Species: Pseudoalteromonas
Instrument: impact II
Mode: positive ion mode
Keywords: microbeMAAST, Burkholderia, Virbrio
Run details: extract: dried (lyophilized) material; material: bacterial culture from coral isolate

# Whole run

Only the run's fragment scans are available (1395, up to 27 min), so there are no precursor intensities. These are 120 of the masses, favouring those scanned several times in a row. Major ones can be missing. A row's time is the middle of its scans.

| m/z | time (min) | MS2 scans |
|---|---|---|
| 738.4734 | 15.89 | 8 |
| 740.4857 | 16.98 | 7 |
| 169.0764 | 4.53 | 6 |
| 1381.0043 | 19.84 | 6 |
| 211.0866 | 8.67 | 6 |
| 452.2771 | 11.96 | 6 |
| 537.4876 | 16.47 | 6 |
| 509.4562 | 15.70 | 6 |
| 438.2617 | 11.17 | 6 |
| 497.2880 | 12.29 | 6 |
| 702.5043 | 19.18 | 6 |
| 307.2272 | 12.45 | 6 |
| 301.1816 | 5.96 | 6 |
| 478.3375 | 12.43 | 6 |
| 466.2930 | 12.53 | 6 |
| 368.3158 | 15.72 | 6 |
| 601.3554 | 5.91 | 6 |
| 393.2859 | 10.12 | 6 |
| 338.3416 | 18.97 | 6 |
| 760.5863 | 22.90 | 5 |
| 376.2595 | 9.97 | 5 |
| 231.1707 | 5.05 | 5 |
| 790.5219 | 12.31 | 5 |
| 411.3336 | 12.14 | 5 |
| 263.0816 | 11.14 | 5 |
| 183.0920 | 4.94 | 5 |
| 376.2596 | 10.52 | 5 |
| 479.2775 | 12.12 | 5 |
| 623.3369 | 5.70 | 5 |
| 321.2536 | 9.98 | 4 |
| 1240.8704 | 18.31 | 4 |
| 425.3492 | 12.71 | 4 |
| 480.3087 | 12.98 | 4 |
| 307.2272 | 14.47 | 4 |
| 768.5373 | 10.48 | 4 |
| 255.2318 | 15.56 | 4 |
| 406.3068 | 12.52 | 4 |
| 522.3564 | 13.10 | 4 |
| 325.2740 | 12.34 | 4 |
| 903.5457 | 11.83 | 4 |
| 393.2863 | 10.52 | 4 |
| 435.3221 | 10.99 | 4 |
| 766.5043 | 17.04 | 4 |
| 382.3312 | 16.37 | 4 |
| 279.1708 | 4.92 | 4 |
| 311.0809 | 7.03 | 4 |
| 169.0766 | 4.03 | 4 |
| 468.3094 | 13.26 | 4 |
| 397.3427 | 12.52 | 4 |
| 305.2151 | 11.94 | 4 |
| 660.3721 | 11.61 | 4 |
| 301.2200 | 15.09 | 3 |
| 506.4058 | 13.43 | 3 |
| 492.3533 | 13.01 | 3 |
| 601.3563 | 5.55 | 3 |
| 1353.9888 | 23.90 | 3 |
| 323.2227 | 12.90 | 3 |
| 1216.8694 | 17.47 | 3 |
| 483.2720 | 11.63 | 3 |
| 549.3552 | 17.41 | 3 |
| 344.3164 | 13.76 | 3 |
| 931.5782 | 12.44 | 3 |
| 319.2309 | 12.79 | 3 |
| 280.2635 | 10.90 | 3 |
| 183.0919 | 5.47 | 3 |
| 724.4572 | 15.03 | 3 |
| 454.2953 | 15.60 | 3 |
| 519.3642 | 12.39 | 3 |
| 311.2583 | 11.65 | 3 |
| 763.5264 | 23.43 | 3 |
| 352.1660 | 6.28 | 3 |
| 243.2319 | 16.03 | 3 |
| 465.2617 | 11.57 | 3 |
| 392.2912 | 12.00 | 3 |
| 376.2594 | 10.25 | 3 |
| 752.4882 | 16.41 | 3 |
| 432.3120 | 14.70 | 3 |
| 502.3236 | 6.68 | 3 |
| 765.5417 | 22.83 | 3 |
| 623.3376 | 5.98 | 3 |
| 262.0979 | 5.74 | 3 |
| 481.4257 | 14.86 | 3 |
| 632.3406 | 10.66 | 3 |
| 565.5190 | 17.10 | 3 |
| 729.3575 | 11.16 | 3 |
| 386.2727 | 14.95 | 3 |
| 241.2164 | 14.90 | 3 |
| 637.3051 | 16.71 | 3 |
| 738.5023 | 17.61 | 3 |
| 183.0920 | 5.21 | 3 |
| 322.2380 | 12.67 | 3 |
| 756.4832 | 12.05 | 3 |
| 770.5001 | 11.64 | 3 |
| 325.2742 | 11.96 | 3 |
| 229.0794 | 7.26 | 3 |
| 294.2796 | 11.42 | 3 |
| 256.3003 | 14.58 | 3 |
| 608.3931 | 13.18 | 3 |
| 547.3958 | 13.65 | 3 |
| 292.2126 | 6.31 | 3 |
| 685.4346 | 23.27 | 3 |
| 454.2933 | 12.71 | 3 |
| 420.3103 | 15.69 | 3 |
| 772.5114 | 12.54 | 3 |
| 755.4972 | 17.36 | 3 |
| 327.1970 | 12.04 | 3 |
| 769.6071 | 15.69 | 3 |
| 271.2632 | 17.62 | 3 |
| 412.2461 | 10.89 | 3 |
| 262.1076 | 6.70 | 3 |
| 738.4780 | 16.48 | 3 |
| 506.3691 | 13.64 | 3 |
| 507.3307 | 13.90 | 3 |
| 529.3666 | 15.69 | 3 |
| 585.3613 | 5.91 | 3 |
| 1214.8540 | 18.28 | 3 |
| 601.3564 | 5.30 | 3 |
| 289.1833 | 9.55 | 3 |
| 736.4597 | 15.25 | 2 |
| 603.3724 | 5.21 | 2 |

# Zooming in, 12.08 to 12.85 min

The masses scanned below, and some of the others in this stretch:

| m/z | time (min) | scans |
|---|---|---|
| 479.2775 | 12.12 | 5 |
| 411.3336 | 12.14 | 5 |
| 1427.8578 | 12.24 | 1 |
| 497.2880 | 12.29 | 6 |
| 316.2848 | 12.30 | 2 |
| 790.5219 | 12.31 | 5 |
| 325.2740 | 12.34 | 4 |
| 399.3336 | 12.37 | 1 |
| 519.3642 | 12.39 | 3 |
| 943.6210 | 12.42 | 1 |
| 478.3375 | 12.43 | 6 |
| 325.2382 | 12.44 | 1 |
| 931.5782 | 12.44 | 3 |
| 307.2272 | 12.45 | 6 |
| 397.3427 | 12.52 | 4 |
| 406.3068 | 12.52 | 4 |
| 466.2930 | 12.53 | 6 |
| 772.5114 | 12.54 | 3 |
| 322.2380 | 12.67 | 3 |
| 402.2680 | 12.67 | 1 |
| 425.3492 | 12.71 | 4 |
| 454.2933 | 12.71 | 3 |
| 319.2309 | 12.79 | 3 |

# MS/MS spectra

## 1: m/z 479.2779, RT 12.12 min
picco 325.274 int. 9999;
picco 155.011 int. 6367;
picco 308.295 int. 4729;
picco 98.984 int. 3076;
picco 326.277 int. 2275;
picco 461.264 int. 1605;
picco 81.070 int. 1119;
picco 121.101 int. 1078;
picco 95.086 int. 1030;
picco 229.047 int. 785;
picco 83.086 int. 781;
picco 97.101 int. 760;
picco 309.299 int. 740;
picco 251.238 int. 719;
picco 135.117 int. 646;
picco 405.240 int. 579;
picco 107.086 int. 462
The ion is C23H44O8P+. (p = 0.91). Class: Glycerophospholipids.
Peaks:
  461.264 = C23H42O7P+ loss of H2O
  405.240 = C20H38O6P+ loss of C3H6O2
  325.274 = C20H37O3+
  251.238 = C17H31O+
  229.047 = C6H14O7P+
  155.011 = C3H8O5P+
  135.117 = C10H15+
  121.101 = C9H13+
  107.086 = C8H11+
  98.984 = H4O4P+
  97.101 = C7H13+
  95.086 = C7H11+
  83.086 = C6H11+
  81.070 = C6H9+

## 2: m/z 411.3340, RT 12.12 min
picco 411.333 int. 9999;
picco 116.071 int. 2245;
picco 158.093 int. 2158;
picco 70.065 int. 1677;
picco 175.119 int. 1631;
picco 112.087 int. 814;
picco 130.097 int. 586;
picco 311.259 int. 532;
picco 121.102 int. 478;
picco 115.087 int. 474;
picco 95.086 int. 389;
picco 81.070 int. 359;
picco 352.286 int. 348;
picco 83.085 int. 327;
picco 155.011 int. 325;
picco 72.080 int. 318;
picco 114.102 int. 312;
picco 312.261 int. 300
C22H42N4O3, [M+H]+: FA 16:1 amide of arginine or an isomer (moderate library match). Belongs to N-acyl amide.
Peaks:
  411.333 = C22H43N4O3+ (precursor)
  352.286 = C21H38NO3+ loss of CH5N3
  175.119 = C6H15N4O2+
  158.093 = C6H12N3O2+
  130.097 = C5H12N3O+
  121.102 = C9H13+
  116.071 = C5H10NO2+
  115.087 = C5H11N2O+
  114.102 = C5H12N3+
  112.087 = C5H10N3+
  95.086 = C7H11+
  83.085 = C6H11+
  81.070 = C6H9+
  72.080 = C4H10N+
  70.065 = C4H8N+

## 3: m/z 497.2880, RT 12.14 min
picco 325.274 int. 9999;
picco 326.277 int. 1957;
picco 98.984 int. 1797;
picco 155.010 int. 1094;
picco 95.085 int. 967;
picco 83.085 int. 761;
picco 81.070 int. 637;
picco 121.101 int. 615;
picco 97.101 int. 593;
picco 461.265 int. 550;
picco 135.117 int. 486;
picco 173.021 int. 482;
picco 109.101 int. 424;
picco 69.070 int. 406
Ion C23H46O9P+, likely [M+H]+ of C23H45O9P; structure open. (p = 0.99). Class: Glycerophospholipids.
Peaks:
  461.265 = C23H42O7P+ loss of 2 H2O
  325.274 = C20H37O3+
  173.021 = C3H10O6P+
  155.010 = C3H8O5P+
  135.117 = C10H15+
  121.101 = C9H13+
  109.101 = C8H13+
  98.984 = H4O4P+
  97.101 = C7H13+
  95.085 = C7H11+
  83.085 = C6H11+
  81.070 = C6H9+
  69.070 = C5H9+

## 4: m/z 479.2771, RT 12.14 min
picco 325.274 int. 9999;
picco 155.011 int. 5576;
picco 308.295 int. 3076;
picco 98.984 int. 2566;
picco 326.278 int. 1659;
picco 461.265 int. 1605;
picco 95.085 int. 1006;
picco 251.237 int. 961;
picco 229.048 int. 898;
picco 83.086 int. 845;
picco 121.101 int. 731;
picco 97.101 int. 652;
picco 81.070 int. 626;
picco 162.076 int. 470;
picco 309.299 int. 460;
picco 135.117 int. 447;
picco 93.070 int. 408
The ion is C23H44O8P+. (p = 0.91). Class: Glycerophospholipids.
Peaks:
  461.265 = C23H42O7P+ loss of H2O
  325.274 = C20H37O3+
  251.237 = C17H31O+
  155.011 = C3H8O5P+
  135.117 = C10H15+
  121.101 = C9H13+
  98.984 = H4O4P+
  97.101 = C7H13+
  95.085 = C7H11+
  93.070 = C7H9+
  83.086 = C6H11+
  81.070 = C6H9+

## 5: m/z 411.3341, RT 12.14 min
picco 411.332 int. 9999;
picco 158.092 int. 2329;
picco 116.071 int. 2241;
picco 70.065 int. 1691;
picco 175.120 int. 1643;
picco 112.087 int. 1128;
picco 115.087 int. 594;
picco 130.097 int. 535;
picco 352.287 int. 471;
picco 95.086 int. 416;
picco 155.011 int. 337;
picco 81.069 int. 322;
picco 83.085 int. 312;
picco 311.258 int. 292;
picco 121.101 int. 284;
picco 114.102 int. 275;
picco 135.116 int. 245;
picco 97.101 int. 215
Lipid FA 16:1 amide of arginine (C22H42N4O3, [M+H]+), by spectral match. Double-bond position and branching are not determined. Class: N-acyl amide.
Peaks:
  411.332 = C22H43N4O3+ (precursor)
  352.287 = C21H38NO3+ loss of CH5N3
  175.120 = C6H15N4O2+
  158.092 = C6H12N3O2+
  135.116 = C10H15+
  130.097 = C5H12N3O+
  121.101 = C9H13+
  116.071 = C5H10NO2+
  115.087 = C5H11N2O+
  114.102 = C5H12N3+
  112.087 = C5H10N3+
  97.101 = C7H13+
  95.086 = C7H11+
  83.085 = C6H11+
  81.069 = C6H9+
  70.065 = C4H8N+

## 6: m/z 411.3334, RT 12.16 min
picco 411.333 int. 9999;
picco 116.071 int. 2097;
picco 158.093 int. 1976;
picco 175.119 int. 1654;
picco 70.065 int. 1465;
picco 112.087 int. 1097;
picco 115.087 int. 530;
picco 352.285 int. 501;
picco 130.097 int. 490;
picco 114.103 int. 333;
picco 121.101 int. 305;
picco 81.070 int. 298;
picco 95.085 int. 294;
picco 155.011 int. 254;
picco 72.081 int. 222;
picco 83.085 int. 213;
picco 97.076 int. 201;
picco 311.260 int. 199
Ion C22H43N4O3+, likely [M+H]+ of C22H42N4O3; structure open. (p = 0.92). Class: Carboxylic acids and derivatives. A better scan would help confirm this.
Peaks:
  411.333 = C22H43N4O3+ (precursor)
  352.285 = C21H38NO3+ loss of CH5N3
  311.260 = C19H35O3+
  175.119 = C6H15N4O2+
  158.093 = C6H12N3O2+
  130.097 = C5H12N3O+
  121.101 = C9H13+
  116.071 = C5H10NO2+
  115.087 = C5H11N2O+
  114.103 = C5H12N3+
  112.087 = C5H10N3+
  97.076 = C5H9N2+
  95.085 = C7H11+
  83.085 = C6H11+
  81.070 = C6H9+
  72.081 = C4H10N+
  70.065 = C4H8N+

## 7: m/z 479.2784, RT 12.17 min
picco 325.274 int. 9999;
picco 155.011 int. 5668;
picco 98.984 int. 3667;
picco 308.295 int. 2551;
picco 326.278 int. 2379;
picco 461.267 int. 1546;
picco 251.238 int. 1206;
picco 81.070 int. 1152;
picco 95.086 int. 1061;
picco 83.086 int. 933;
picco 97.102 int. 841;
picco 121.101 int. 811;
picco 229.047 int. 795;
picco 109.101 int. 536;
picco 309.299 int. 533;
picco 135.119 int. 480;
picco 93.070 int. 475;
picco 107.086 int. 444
The ion is C23H44O8P+. (p = 0.91). Class: Glycerophospholipids.
Peaks:
  461.267 = C23H42O7P+ loss of H2O
  325.274 = C20H37O3+
  251.238 = C17H31O+
  229.047 = C6H14O7P+
  155.011 = C3H8O5P+
  121.101 = C9H13+
  109.101 = C8H13+
  107.086 = C8H11+
  98.984 = H4O4P+
  97.102 = C7H13+
  95.086 = C7H11+
  93.070 = C7H9+
  83.086 = C6H11+
  81.070 = C6H9+

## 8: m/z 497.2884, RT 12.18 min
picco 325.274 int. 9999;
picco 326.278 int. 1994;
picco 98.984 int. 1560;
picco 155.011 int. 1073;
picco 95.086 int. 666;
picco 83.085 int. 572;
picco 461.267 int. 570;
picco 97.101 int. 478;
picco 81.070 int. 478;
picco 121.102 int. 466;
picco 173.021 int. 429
Ion C23H46O9P+, likely [M+H]+ of C23H45O9P; structure open. (p = 0.99). Class: Glycerophospholipids.
Peaks:
  461.267 = C23H42O7P+ loss of 2 H2O
  325.274 = C20H37O3+
  173.021 = C3H10O6P+
  155.011 = C3H8O5P+
  121.102 = C9H13+
  98.984 = H4O4P+
  97.101 = C7H13+
  95.086 = C7H11+
  83.085 = C6H11+
  81.070 = C6H9+

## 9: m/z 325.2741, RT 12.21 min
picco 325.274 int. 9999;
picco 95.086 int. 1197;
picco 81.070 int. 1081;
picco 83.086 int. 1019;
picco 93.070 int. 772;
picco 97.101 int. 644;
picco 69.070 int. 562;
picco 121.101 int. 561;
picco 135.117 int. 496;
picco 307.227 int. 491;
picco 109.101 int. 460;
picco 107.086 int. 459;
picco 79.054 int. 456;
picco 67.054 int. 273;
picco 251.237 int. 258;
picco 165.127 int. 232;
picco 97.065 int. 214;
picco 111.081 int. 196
The ion is C20H37O3+. (p = 0.99). Class: Glycerolipids.
Peaks:
  325.274 = C20H37O3+ (precursor)
  251.237 = C17H31O+ loss of C3H6O2
  165.127 = C11H17O+
  135.117 = C10H15+
  121.101 = C9H13+
  111.081 = C7H11O+
  109.101 = C8H13+
  107.086 = C8H11+
  97.101 = C7H13+
  97.065 = C6H9O+
  95.086 = C7H11+
  93.070 = C7H9+
  83.086 = C6H11+
  81.070 = C6H9+
  79.054 = C6H7+
  69.070 = C5H9+
  67.054 = C5H7+

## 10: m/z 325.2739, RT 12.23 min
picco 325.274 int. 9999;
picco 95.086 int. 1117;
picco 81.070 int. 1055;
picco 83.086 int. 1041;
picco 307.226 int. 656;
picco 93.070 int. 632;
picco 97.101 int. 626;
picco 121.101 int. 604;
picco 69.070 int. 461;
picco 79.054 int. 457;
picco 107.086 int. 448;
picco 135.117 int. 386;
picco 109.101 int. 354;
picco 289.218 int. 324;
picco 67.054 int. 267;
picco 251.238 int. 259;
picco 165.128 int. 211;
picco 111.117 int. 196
The ion is C20H37O3+. (p = 0.99). Class: Glycerolipids.
Peaks:
  325.274 = C20H37O3+ (precursor)
  251.238 = C17H31O+ loss of C3H6O2
  165.128 = C11H17O+
  135.117 = C10H15+
  121.101 = C9H13+
  111.117 = C8H15+
  109.101 = C8H13+
  107.086 = C8H11+
  97.101 = C7H13+
  95.086 = C7H11+
  93.070 = C7H9+
  83.086 = C6H11+
  81.070 = C6H9+
  79.054 = C6H7+
  69.070 = C5H9+
  67.054 = C5H7+

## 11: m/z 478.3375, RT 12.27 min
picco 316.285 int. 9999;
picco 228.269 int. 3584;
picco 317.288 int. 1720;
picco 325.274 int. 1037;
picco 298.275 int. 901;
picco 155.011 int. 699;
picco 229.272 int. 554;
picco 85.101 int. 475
Ion C24H48NO8+, likely [M+H]+ of C24H47NO8; structure open. (p = 0.97). Class: Fatty Acyls.
Peaks:
  325.274 = C20H37O3+
  316.285 = C18H38NO3+
  298.275 = C18H36NO2+
  228.269 = C15H34N+
  85.101 = C6H13+
Candidates for C24H47NO8 [M+H]+, with the chance of each:
  CCCCCCCCCCCCCCCNC(=O)C(O)COC1OC(CO)C(O)C(O)C1O (in silico) 11%
  none of these 89%

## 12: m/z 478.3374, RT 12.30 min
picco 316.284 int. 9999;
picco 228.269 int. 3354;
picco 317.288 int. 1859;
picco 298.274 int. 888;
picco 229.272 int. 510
Ion C24H48NO8+, likely [M+H]+ of C24H47NO8; structure open. (p = 0.98). Class: Fatty Acyls.
Peaks:
  316.284 = C18H38NO3+
  298.274 = C18H36NO2+
  228.269 = C15H34N+
Candidates for C24H47NO8 [M+H]+, with the chance of each:
  CCCCCCCCCCCCCCCNC(=O)C(O)COC1OC(CO)C(O)C(O)C1O (in silico) 11%
  none of these 89%

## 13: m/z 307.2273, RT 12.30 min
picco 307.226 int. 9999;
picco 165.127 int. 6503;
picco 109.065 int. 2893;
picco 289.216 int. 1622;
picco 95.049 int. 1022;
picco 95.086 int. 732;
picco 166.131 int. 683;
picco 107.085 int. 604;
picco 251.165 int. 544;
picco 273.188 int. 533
The ion is C19H31O3+. (p = 0.99).
Peaks:
  307.226 = C19H31O3+ (precursor)
  289.216 = C19H29O2+ loss of H2O
  251.165 = C15H23O3+ loss of C4H8
  165.127 = C11H17O+
  109.065 = C7H9O+
  107.085 = C8H11+
  95.086 = C7H11+
  95.049 = C6H7O+

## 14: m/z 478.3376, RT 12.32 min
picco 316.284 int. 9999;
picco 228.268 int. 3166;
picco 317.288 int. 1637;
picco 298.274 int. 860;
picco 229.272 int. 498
Ion C24H48NO8+, likely [M+H]+ of C24H47NO8; structure open. (p = 0.98). Class: Fatty Acyls.
Peaks:
  316.284 = C18H38NO3+
  298.274 = C18H36NO2+
  228.268 = C15H34N+
Candidates for C24H47NO8 [M+H]+, with the chance of each:
  CCCCCCCCCCCCCCCNC(=O)C(O)COC1OC(CO)C(O)C(O)C1O (in silico) 11%
  none of these 89%

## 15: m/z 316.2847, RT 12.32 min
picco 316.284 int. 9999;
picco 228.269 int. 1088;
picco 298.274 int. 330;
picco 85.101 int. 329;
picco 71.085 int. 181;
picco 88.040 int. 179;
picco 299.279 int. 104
The ion is C18H38NO3+. (p = 0.99).
Peaks:
  316.284 = C18H38NO3+ (precursor)
  298.274 = C18H36NO2+ loss of H2O
  228.269 = C15H34N+ loss of C3H4O3
  88.040 = C3H6NO2+
  85.101 = C6H13+
  71.085 = C5H11+

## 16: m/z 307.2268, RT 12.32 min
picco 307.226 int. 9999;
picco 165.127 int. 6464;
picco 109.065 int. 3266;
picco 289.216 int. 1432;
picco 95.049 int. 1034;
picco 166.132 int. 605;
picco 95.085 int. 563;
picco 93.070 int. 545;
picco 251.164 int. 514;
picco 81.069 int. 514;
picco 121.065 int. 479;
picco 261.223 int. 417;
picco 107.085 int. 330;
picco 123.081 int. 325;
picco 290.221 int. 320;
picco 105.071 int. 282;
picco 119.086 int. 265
The ion is C19H31O3+. (p = 0.99).
Peaks:
  307.226 = C19H31O3+ (precursor)
  289.216 = C19H29O2+ loss of H2O
  261.223 = C18H29O+ loss of CH2O2
  251.164 = C15H23O3+ loss of C4H8
  165.127 = C11H17O+
  123.081 = C8H11O+
  121.065 = C8H9O+
  119.086 = C9H11+
  109.065 = C7H9O+
  107.085 = C8H11+
  105.071 = C8H9+
  95.085 = C7H11+
  95.049 = C6H7O+
  93.070 = C7H9+
  81.069 = C6H9+

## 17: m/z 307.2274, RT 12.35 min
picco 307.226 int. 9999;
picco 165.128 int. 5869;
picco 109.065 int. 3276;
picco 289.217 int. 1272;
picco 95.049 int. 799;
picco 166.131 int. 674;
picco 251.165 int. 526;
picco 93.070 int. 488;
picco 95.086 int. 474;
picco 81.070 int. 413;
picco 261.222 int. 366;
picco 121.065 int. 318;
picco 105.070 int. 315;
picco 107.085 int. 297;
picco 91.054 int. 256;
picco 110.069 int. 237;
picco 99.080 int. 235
The ion is C19H31O3+. (p = 0.99).
Peaks:
  307.226 = C19H31O3+ (precursor)
  289.217 = C19H29O2+ loss of H2O
  261.222 = C18H29O+ loss of CH2O2
  251.165 = C15H23O3+ loss of C4H8
  165.128 = C11H17O+
  121.065 = C8H9O+
  109.065 = C7H9O+
  107.085 = C8H11+
  105.070 = C8H9+
  99.080 = C6H11O+
  95.086 = C7H11+
  95.049 = C6H7O+
  93.070 = C7H9+
  91.054 = C7H7+
  81.070 = C6H9+

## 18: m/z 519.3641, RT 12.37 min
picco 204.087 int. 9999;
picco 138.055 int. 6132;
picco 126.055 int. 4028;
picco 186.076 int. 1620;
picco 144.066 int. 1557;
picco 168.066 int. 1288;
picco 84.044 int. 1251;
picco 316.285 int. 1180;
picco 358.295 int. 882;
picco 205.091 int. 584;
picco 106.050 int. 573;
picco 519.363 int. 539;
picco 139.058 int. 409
The ion is C26H51N2O8+. Another ion of the same compound would help confirm this. (p = 0.93).
Peaks:
  519.363 = C26H51N2O8+ (precursor)
  358.295 = C20H40NO4+
  316.285 = C18H38NO3+
  204.087 = C8H14NO5+
  186.076 = C8H12NO4+
  168.066 = C8H10NO3+
  144.066 = C6H10NO3+
  138.055 = C7H8NO2+
  126.055 = C6H8NO2+
  106.050 = C3H8NO3+
  84.044 = C4H6NO+

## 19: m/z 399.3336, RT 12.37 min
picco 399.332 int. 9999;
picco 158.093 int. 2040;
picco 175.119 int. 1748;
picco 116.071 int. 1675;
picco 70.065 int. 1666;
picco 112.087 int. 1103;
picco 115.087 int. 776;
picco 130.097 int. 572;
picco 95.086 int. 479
Ion C21H43N4O3+, likely [M+H]+ of C21H42N4O3; structure open. (p = 0.99). Class: Carboxylic acids and derivatives.
Peaks:
  399.332 = C21H43N4O3+ (precursor)
  175.119 = C6H15N4O2+
  158.093 = C6H12N3O2+
  130.097 = C5H12N3O+
  116.071 = C5H10NO2+
  115.087 = C5H11N2O+
  112.087 = C5H10N3+
  95.086 = C7H11+
  70.065 = C4H8N+

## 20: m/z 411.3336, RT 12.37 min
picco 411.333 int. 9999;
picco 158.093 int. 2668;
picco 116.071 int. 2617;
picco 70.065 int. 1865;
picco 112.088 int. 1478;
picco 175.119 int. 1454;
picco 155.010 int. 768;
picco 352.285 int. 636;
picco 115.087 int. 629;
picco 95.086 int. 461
C22H42N4O3, [M+H]+: FA 16:1 amide of arginine or an isomer (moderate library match). Double-bond position and branching are not determined. Class: N-acyl amide.
Peaks:
  411.333 = C22H43N4O3+ (precursor)
  352.285 = C21H38NO3+ loss of CH5N3
  175.119 = C6H15N4O2+
  158.093 = C6H12N3O2+
  116.071 = C5H10NO2+
  115.087 = C5H11N2O+
  112.088 = C5H10N3+
  95.086 = C7H11+
  70.065 = C4H8N+

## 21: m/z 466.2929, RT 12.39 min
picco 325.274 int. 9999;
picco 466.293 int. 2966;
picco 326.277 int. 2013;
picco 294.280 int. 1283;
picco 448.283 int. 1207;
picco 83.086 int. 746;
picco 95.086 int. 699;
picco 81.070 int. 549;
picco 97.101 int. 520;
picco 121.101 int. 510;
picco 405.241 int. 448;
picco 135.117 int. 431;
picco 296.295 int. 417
LPE 17:1, C22H44NO7P, [M+H]+; lysophosphatidylethanolamine by its class-specific fragments.
Peaks:
  466.293 = C22H45NO7P+ (precursor)
  448.283 = C22H43NO6P+ loss of H2O
  405.241 = C20H38O6P+ loss of C2H7NO
  325.274 = C20H37O3+
  296.295 = C19H38NO+
  294.280 = C19H36NO+
  135.117 = C10H15+
  121.101 = C9H13+
  97.101 = C7H13+
  95.086 = C7H11+
  83.086 = C6H11+
  81.070 = C6H9+

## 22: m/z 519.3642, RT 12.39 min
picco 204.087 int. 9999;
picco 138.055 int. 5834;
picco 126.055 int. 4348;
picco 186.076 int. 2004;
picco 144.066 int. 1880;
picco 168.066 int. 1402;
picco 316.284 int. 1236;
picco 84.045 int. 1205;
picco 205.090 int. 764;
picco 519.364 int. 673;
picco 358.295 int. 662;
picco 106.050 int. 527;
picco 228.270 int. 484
The ion is C26H51N2O8+. Another ion of the same compound would help confirm this. (p = 0.91).
Peaks:
  519.364 = C26H51N2O8+ (precursor)
  358.295 = C20H40NO4+
  316.284 = C18H38NO3+
  228.270 = C15H34N+
  204.087 = C8H14NO5+
  186.076 = C8H12NO4+
  168.066 = C8H10NO3+
  144.066 = C6H10NO3+
  138.055 = C7H8NO2+
  126.055 = C6H8NO2+
  106.050 = C3H8NO3+
  84.045 = C4H6NO+

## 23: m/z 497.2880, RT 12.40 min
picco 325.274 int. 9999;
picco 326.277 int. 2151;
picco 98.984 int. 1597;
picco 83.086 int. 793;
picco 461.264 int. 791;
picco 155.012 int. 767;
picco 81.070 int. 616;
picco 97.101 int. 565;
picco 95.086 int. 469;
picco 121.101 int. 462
Ion C23H46O9P+, likely [M+H]+ of C23H45O9P; structure open. (p = 1.00). Class: Glycerophospholipids.
Peaks:
  461.264 = C23H42O7P+ loss of 2 H2O
  325.274 = C20H37O3+
  121.101 = C9H13+
  98.984 = H4O4P+
  97.101 = C7H13+
  95.086 = C7H11+
  83.086 = C6H11+
  81.070 = C6H9+

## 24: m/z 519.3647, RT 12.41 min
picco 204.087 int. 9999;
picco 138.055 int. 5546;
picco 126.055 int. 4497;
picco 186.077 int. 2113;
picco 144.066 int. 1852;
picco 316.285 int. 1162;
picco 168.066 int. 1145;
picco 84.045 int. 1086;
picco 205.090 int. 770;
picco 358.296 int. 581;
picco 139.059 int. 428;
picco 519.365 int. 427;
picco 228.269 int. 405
Mass differences fit C8H13NO5 to 316.285. Low-mass fragments fit 144.066 C6H10NO3+, 84.045 C4H6NO+.

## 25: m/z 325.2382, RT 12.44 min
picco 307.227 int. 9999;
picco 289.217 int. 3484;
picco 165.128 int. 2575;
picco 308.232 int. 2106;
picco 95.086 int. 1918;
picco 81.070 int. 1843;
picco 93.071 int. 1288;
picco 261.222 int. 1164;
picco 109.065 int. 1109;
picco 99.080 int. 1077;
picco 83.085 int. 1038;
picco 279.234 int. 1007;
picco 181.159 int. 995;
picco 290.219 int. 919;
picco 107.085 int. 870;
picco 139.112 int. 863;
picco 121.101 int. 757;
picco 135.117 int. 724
Ion C19H33O4+, likely [M+H]+ of C19H32O4; structure open. (p = 0.93).
Peaks:
  307.227 = C19H31O3+ loss of H2O
  289.217 = C19H29O2+ loss of 2 H2O
  279.234 = C18H31O2+ loss of CH2O2
  261.222 = C18H29O+ loss of CH2O2 + H2O
  181.159 = C12H21O+
  165.128 = C11H17O+
  139.112 = C9H15O+
  135.117 = C10H15+
  121.101 = C9H13+
  109.065 = C7H9O+
  107.085 = C8H11+
  99.080 = C6H11O+
  95.086 = C7H11+
  93.071 = C7H9+
  83.085 = C6H11+
  81.070 = C6H9+

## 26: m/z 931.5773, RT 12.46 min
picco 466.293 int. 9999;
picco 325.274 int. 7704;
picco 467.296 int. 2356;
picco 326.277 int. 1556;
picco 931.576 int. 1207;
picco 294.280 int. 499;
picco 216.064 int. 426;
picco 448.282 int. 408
Tentative composition C44H89N2O14P2+. (p = 0.81). Class: Glycerophospholipids.
Peaks:
  931.576 = C44H89N2O14P2+ (precursor)
  325.274 = C20H37O3+
  294.280 = C19H36NO+
  216.064 = C5H15NO6P+

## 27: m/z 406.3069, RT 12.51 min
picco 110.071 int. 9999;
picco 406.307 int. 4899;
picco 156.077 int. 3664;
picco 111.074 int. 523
Ion C23H40N3O3+, likely [M+H]+ of C23H39N3O3; structure open. (p = 0.99). Class: Carboxylic acids and derivatives.
Peaks:
  406.307 = C23H40N3O3+ (precursor)
  156.077 = C6H10N3O2+
  110.071 = C5H8N3+

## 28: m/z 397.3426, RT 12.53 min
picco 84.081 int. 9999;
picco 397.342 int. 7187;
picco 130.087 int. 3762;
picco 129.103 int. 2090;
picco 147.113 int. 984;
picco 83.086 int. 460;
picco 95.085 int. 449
Likely the lipid FA 17:1 amide of lysine (C23H44N2O3, [M+H]+). (p = 0.78).
Peaks:
  397.342 = C23H45N2O3+ (precursor)
  147.113 = C6H15N2O2+
  130.087 = C6H12NO2+
  129.103 = C6H13N2O+
  95.085 = C7H11+
  84.081 = C5H10N+
  83.086 = C6H11+

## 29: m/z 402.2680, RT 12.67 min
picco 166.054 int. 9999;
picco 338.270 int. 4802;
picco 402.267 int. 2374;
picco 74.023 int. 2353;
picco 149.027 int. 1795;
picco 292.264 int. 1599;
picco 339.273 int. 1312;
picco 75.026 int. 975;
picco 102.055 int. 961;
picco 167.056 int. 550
Ion C21H40NO4S+, likely [M+H]+ of C21H39NO4S; structure open. (p = 0.97). Class: Carboxylic acids and derivatives.
Peaks:
  402.267 = C21H40NO4S+ (precursor)
  338.270 = C20H36NO3+ loss of CH4OS
  292.264 = C19H34NO+
  166.054 = C5H12NO3S+
  149.027 = C5H9O3S+
  102.055 = C4H8NO2+
  74.023 = C2H4NO2+

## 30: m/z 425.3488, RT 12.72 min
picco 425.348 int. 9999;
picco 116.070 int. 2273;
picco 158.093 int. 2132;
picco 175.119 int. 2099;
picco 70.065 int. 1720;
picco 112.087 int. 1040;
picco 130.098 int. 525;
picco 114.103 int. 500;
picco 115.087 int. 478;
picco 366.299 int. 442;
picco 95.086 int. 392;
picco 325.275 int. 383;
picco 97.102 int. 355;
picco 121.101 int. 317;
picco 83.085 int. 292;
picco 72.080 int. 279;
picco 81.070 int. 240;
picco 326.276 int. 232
Ion C23H45N4O3+, likely [M+H]+ of C23H44N4O3; structure open. (p = 0.99). Class: Carboxylic acids and derivatives.
Peaks:
  425.348 = C23H45N4O3+ (precursor)
  366.299 = C22H40NO3+ loss of CH5N3
  325.275 = C20H37O3+
  175.119 = C6H15N4O2+
  158.093 = C6H12N3O2+
  130.098 = C5H12N3O+
  121.101 = C9H13+
  116.070 = C5H10NO2+
  115.087 = C5H11N2O+
  114.103 = C5H12N3+
  112.087 = C5H10N3+
  97.102 = C7H13+
  95.086 = C7H11+
  83.085 = C6H11+
  81.070 = C6H9+
  72.080 = C4H10N+
  70.065 = C4H8N+

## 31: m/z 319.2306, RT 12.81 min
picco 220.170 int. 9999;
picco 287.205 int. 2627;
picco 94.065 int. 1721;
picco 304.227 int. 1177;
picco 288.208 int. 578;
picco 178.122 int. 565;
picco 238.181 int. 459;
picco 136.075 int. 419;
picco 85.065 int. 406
Mass differences fit CH4O to 287.205. Low-mass fragments fit 94.065 C6H8N+.

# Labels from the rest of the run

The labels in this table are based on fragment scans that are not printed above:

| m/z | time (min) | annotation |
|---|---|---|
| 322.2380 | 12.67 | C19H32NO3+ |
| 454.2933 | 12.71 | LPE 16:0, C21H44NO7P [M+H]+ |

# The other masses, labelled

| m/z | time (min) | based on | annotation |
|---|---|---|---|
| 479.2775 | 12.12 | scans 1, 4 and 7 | C23H44O8P+ |
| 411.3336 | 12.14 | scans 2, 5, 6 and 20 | putatively FA 16:1 amide of arginine, C22H42N4O3 [M+H]+ |
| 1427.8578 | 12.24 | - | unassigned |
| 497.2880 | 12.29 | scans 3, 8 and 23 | probably C23H45O9P [M+H]+ |
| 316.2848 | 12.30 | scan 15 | C18H38NO3+ |
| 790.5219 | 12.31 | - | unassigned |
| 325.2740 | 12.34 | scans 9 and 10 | C20H37O3+ |
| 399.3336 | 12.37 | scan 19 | probably C21H42N4O3 [M+H]+ |
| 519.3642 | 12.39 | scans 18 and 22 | probably C26H51N2O8+ |
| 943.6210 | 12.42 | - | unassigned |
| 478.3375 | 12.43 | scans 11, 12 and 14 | probably C24H47NO8 [M+H]+ |
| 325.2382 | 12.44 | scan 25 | probably C19H32O4 [M+H]+ |
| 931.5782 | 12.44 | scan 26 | tentatively C44H89N2O14P2+ |
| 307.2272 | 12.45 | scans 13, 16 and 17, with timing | probably [M+H-H2O]+ of the molecule that gives 325.2382 (C19H32O4) |
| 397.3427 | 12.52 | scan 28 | likely FA 17:1 amide of lysine, C23H44N2O3 [M+H]+ |
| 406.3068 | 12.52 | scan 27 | probably C23H39N3O3 [M+H]+ |
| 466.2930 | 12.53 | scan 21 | LPE 17:1, C22H44NO7P [M+H]+ |
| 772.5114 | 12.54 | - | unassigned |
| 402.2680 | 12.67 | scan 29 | probably C21H39NO4S [M+H]+ |
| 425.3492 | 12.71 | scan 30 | probably C23H44N4O3 [M+H]+ |
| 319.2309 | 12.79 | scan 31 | unassigned |

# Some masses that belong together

- At 12.44 min, 2 masses probably come from one molecule, C19H32O4: 325.2382 [M+H]+ and 307.2272 [M+H-H2O]+.